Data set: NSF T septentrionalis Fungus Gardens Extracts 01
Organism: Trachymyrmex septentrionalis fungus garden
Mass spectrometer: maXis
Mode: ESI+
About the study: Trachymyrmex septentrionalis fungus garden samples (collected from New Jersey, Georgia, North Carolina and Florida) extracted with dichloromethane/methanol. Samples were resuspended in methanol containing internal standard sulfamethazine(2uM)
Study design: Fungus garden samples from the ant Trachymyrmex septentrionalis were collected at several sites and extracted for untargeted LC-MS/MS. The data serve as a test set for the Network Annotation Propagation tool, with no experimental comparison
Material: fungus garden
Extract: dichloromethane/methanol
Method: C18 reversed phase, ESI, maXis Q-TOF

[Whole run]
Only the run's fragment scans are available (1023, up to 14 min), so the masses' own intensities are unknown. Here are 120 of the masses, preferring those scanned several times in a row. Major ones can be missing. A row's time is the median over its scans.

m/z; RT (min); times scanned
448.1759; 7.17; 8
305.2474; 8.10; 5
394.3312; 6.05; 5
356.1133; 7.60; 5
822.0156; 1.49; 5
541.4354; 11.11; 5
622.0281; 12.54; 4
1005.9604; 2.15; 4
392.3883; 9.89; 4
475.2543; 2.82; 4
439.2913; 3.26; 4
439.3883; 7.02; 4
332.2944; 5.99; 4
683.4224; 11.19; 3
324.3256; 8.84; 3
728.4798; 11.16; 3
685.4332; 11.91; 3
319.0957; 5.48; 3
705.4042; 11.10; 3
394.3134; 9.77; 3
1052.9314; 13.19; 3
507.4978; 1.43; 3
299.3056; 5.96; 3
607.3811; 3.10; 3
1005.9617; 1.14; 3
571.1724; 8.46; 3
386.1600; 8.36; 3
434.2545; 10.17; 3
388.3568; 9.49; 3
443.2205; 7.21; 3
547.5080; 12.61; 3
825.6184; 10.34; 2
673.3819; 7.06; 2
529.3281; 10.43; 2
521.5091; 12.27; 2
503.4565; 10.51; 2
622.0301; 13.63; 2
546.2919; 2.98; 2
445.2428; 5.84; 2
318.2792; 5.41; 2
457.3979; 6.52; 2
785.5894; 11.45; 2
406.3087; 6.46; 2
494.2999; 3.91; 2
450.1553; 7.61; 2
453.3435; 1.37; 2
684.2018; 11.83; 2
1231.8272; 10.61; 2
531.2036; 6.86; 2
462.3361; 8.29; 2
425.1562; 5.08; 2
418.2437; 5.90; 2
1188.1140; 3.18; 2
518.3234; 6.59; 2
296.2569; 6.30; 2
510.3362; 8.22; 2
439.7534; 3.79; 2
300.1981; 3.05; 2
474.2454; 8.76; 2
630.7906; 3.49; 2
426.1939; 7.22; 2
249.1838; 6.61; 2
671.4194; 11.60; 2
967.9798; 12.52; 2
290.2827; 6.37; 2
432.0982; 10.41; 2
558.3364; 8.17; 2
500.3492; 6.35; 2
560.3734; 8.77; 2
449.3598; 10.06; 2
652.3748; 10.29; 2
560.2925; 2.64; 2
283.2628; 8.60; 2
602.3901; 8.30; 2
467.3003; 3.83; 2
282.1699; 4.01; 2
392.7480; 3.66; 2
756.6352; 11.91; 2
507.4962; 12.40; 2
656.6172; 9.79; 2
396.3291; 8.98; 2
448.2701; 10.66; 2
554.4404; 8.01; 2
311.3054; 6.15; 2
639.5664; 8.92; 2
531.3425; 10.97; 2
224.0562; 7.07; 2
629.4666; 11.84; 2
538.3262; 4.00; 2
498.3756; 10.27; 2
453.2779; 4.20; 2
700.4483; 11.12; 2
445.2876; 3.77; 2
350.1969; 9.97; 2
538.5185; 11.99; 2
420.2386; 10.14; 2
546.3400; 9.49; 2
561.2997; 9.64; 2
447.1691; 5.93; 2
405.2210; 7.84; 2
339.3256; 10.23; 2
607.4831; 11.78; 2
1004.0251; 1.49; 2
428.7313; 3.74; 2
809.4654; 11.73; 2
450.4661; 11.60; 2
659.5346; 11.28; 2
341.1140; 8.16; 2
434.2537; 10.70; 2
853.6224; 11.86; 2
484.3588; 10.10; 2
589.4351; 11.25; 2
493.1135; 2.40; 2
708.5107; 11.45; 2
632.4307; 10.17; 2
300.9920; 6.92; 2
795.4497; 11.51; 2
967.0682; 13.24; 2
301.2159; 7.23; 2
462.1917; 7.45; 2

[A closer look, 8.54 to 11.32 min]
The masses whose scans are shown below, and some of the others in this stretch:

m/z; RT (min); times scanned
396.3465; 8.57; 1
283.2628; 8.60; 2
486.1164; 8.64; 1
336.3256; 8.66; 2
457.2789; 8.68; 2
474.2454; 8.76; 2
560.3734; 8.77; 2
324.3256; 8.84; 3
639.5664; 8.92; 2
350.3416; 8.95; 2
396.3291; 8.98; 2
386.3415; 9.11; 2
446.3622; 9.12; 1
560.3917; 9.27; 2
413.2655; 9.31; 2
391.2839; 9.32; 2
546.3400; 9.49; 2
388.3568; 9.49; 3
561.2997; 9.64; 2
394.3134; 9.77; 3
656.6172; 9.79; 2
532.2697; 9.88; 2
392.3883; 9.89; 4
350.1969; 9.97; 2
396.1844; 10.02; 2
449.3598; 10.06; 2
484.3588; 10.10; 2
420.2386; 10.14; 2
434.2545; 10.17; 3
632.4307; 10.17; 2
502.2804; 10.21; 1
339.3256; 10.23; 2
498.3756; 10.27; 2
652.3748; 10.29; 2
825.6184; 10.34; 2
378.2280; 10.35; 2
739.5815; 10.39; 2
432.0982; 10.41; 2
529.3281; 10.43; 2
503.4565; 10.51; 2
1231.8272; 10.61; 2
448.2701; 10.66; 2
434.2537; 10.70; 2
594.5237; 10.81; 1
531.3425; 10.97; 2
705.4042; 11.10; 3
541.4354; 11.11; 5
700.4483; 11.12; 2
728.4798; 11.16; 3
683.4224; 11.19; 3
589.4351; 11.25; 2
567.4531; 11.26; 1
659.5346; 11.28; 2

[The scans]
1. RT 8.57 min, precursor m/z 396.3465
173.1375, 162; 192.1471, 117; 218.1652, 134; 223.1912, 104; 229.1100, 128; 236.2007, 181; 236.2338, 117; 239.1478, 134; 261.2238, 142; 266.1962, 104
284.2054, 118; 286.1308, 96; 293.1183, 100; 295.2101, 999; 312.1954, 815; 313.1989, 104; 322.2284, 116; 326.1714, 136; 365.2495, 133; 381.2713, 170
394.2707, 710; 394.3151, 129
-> Ion formula probably C24H46NO3+. Much of the strong signal is not assigned to this ion.

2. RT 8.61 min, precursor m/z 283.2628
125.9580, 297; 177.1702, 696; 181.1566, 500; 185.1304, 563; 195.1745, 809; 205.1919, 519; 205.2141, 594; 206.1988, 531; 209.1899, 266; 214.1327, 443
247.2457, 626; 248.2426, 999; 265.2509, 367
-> Ion C18H35O2+, likely [M+H]+ of C18H34O2; structure open. Much of the strong signal is not assigned to this ion.

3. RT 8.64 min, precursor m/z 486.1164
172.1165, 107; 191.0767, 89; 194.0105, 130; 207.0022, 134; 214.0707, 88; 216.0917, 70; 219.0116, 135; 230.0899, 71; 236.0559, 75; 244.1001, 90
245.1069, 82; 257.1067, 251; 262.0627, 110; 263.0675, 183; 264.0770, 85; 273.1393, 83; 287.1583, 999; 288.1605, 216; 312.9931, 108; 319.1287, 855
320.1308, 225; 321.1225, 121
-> Ranked ion formulas (unconfirmed): C19H24N3O10S+ 0.22. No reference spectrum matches.

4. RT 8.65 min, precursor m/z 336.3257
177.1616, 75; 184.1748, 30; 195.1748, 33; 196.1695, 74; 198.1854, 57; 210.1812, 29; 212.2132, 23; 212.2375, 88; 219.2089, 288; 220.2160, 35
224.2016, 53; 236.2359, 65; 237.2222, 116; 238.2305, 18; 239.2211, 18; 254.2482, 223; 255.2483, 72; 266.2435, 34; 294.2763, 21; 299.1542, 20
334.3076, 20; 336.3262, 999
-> Ion C22H42NO+, likely [M+H]+ of C22H41NO; structure open.
Peak formulas, by exact mass:
  195.1748 = C13H23O+ (C9H19N lost)
  196.1695 = C12H22NO+ (C10H20 lost)
  198.1854 = C12H24NO+ (C10H18 lost)
  212.2375 = C14H30N+ (C8H12O lost)
  224.2016 = C14H26NO+ (C8H16 lost)
  237.2222 = C16H29O+ (C6H13N lost)
  254.2482 = C16H32NO+ (C6H10 lost)
  336.3262 = C22H42NO+ (precursor)

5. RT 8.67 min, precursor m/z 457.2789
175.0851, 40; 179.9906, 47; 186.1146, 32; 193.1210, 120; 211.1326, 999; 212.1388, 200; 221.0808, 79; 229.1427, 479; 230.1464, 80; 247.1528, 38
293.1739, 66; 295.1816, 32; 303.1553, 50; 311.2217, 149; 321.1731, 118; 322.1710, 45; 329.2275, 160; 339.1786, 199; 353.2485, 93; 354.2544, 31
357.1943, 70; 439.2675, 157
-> Ion formula C24H41O8+; adduct and structure open.
Peak formulas, by exact mass:
  211.1326 = C12H19O3+
  221.0808 = C12H13O4+
  229.1427 = C12H21O4+
  293.1739 = C17H25O4+ (C7H16O4 lost)
  311.2217 = C18H31O4+ (C6H10O4 lost)
  339.1786 = C18H27O6+ (C6H14O2 lost)
  439.2675 = C24H39O7+ (H2O lost)

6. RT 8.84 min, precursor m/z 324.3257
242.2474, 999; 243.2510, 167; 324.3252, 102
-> Ion C21H42NO+, likely [M+H]+ of C21H41NO; structure open.
Peak formulas, by exact mass:
  242.2474 = C15H32NO+ (C6H10 lost)
  324.3252 = C21H42NO+ (precursor)
Chance of each structure for C21H41NO [M+H]+:
  CCCCCCCCCCCCCCC(=O)NC1CCCCC1 (in silico): 0.10
  none of these: 0.90

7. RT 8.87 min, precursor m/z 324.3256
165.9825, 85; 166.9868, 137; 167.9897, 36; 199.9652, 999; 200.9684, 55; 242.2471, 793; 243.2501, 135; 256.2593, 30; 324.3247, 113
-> Ion C21H42NO+, likely [M+H]+ of C21H41NO; structure open. Much of the strong signal is not assigned to this ion.

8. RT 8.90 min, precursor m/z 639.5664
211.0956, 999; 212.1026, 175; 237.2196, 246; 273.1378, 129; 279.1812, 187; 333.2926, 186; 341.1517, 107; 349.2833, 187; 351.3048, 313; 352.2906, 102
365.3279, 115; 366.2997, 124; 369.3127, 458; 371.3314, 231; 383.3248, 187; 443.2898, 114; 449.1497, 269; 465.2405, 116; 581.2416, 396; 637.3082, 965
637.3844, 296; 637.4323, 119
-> Ion formula probably C38H75N2O5+.

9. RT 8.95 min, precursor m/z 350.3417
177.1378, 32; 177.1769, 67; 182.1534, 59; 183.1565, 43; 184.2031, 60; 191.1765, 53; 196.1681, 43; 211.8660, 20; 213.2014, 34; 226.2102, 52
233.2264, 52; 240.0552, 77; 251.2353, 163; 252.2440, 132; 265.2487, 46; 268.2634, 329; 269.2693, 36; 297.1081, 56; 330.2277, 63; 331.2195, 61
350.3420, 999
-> Ion formula probably C23H44NO+. A better scan would help confirm this.

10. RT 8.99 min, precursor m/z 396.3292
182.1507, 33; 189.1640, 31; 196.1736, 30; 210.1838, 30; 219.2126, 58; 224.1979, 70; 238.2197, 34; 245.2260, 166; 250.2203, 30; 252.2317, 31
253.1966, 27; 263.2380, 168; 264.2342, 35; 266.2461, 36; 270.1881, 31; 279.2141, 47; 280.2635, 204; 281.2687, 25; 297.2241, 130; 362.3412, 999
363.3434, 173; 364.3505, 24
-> Ion formula probably C24H46NOS+.
Peak formulas, by exact mass:
  245.2260 = C18H29+
  263.2380 = C18H31O+ (C6H15NS lost)
  279.2141 = C18H31S+ (C6H15NO lost)
  280.2635 = C18H34NO+ (C6H12S lost)
  297.2241 = C18H33OS+ (C6H13N lost)
  362.3412 = C24H44NO+ (H2S lost)

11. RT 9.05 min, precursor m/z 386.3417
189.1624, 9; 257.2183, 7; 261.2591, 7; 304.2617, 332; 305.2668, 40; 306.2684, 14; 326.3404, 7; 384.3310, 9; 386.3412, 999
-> Ion C26H44NO+, likely [M+H]+ of C26H43NO; structure open.
Peak formulas, by exact mass:
  304.2617 = C20H34NO+ (C6H10 lost)
  386.3412 = C26H44NO+ (precursor)
Chance of each structure for C26H43NO [M+H]+:
  CC1CCC2C(CCC3C2CCC2(C)C(C(=O)NC4CCCCC4)CCC32)C1: 0.05
  CCC1(C)CC=C2C(CCC3C(C)(C(=O)NC4CCCCC4)CCCC23C)C1 (in silico): 0.05
  C=C1CCC2C(CC)(CCC3C(C)(C(=O)NC4CCCCC4)CCCC23C)C1: 0.03
  none of these: 0.87

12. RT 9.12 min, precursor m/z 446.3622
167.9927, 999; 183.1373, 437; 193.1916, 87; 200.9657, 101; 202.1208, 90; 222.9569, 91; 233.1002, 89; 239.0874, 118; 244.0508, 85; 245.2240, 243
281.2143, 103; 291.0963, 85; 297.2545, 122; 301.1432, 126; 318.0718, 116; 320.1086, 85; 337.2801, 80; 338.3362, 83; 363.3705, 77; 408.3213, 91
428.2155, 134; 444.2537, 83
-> Ion formula probably C28H48NO3+. Much of the strong signal is not assigned to this ion.

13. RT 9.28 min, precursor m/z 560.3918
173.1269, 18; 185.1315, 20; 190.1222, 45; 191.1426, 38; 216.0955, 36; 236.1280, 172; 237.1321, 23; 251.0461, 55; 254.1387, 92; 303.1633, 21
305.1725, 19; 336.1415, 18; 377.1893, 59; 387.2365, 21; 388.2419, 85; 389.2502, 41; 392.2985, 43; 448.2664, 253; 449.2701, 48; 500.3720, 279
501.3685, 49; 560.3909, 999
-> Ion C31H55NNaO6+, likely [M+Na]+ of C31H55NO6; structure open.
Peak formulas, by exact mass:
  185.1315 = C14H17+
  190.1222 = C12H16NO+
  191.1426 = C13H19O+
  236.1280 = C13H18NO3+
  254.1387 = C13H20NO4+
  305.1725 = C16H26NaO4+
  336.1415 = C15H23NNaO6+
  392.2985 = C20H42NO6+ (C11H13Na lost)
  448.2664 = C23H39NNaO6+ (C8H16 lost)
  560.3909 = C31H55NNaO6+ (precursor)

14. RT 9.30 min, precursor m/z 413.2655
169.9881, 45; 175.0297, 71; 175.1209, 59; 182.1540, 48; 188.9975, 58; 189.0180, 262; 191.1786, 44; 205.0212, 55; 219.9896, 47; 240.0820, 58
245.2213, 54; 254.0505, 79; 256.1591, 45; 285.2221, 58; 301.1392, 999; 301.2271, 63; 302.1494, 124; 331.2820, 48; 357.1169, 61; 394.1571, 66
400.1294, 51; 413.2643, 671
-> Ion formula C24H38NaO4+; adduct and structure open.

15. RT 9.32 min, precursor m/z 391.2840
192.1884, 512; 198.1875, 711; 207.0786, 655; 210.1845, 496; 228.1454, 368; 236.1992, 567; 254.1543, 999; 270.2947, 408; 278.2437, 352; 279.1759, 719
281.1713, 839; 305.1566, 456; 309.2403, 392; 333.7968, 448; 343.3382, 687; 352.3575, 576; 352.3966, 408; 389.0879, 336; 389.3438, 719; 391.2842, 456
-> Ion formula probably C24H39O4+. A better scan would help confirm this. Much of the strong signal is not assigned to this ion.

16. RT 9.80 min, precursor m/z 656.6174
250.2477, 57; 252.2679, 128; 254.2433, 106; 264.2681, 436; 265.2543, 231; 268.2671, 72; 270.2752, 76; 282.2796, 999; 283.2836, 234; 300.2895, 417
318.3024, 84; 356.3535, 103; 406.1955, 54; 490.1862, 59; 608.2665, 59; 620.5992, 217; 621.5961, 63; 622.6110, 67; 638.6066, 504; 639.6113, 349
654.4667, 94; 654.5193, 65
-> Ion C40H82NO5+, likely [M+H]+ of C40H81NO5; structure open. Class: Sphingolipids.
Peak formulas, by exact mass:
  252.2679 = C17H34N+
  264.2681 = C18H34N+
  282.2796 = C18H36NO+
  300.2895 = C18H38NO2+
  356.3535 = C22H46NO2+
  620.5992 = C40H78NO3+ (2 H2O lost)
  638.6066 = C40H80NO4+ (H2O lost)

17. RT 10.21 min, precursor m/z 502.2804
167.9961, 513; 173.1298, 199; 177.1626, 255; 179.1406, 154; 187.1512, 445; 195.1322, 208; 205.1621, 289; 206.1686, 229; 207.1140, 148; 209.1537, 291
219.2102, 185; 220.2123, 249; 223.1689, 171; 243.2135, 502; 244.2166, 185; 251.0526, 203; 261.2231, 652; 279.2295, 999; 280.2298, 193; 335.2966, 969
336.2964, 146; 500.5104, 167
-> Ion formula probably C29H36N5O3+. This ion alone may not settle the call.

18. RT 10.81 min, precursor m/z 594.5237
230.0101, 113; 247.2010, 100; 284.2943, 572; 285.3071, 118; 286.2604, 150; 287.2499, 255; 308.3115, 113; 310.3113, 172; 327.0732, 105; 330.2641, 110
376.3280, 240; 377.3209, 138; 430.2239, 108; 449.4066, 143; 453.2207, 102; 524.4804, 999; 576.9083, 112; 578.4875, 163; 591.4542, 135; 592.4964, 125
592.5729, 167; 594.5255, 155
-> Ion formula probably C40H68NO2+.

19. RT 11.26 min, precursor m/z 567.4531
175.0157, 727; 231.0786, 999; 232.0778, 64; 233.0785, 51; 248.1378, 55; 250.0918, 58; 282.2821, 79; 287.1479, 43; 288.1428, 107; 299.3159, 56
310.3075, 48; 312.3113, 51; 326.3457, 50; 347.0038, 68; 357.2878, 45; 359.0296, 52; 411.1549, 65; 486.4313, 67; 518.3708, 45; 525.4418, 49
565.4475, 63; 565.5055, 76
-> Ion formula probably C36H64KO2+. This ion alone may not settle the call.
Peak formulas, by exact mass:
  175.0157 = C8H8KO2+
  231.0786 = C12H16KO2+
  525.4418 = C34H62KO+ (C2H2O lost)

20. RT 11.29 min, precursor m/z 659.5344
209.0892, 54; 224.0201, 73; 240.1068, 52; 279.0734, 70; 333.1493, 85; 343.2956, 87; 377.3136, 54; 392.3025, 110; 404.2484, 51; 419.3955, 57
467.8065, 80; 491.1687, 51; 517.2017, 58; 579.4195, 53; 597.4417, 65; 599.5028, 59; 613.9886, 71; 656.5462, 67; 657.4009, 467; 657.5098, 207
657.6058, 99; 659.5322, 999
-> Ion formula probably C38H72N2NaO5+. This ion alone may not settle the call.

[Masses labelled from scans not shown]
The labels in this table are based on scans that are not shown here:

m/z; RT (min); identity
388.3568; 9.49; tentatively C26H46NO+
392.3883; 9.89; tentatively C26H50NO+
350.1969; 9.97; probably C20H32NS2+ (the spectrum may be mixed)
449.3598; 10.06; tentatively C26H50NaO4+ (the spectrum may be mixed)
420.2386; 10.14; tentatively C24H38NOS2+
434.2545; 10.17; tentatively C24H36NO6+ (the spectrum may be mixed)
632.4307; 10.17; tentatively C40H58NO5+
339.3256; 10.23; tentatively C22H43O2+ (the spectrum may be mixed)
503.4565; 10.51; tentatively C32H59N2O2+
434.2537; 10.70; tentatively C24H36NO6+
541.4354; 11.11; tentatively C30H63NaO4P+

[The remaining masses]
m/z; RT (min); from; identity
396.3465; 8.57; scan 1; tentatively C24H46NO3+ (the spectrum may be mixed)
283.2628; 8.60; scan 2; probably C18H34O2 [M+H]+ (the spectrum may be mixed)
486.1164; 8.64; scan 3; unknown
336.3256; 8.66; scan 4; probably C22H41NO [M+H]+
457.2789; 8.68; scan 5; C24H41O8+
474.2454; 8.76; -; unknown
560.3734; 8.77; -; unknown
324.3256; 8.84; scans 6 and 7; probably C21H41NO [M+H]+
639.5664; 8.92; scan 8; tentatively C38H75N2O5+
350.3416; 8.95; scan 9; tentatively C23H44NO+
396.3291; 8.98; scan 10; tentatively C24H46NOS+
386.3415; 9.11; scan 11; probably C26H43NO [M+H]+
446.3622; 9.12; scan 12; tentatively C28H48NO3+ (the spectrum may be mixed)
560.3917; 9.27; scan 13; probably C31H55NO6 [M+Na]+
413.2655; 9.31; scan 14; probably C24H38NaO4+
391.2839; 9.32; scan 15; tentatively C24H39O4+ (the spectrum may be mixed)
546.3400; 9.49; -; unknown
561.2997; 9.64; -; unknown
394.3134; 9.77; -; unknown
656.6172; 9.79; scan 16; probably C40H81NO5 [M+H]+
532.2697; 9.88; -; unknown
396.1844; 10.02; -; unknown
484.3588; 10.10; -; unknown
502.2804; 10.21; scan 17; tentatively C29H36N5O3+
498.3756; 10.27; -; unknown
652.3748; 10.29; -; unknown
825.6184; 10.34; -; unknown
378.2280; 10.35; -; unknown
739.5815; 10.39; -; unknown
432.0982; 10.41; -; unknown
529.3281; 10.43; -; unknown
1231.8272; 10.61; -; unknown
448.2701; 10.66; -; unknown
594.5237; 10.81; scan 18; tentatively C40H68NO2+
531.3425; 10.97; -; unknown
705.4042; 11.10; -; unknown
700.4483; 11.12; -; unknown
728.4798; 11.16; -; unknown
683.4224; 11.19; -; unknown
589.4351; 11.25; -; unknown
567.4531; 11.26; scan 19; tentatively C36H64KO2+
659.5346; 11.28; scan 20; tentatively C38H72N2NaO5+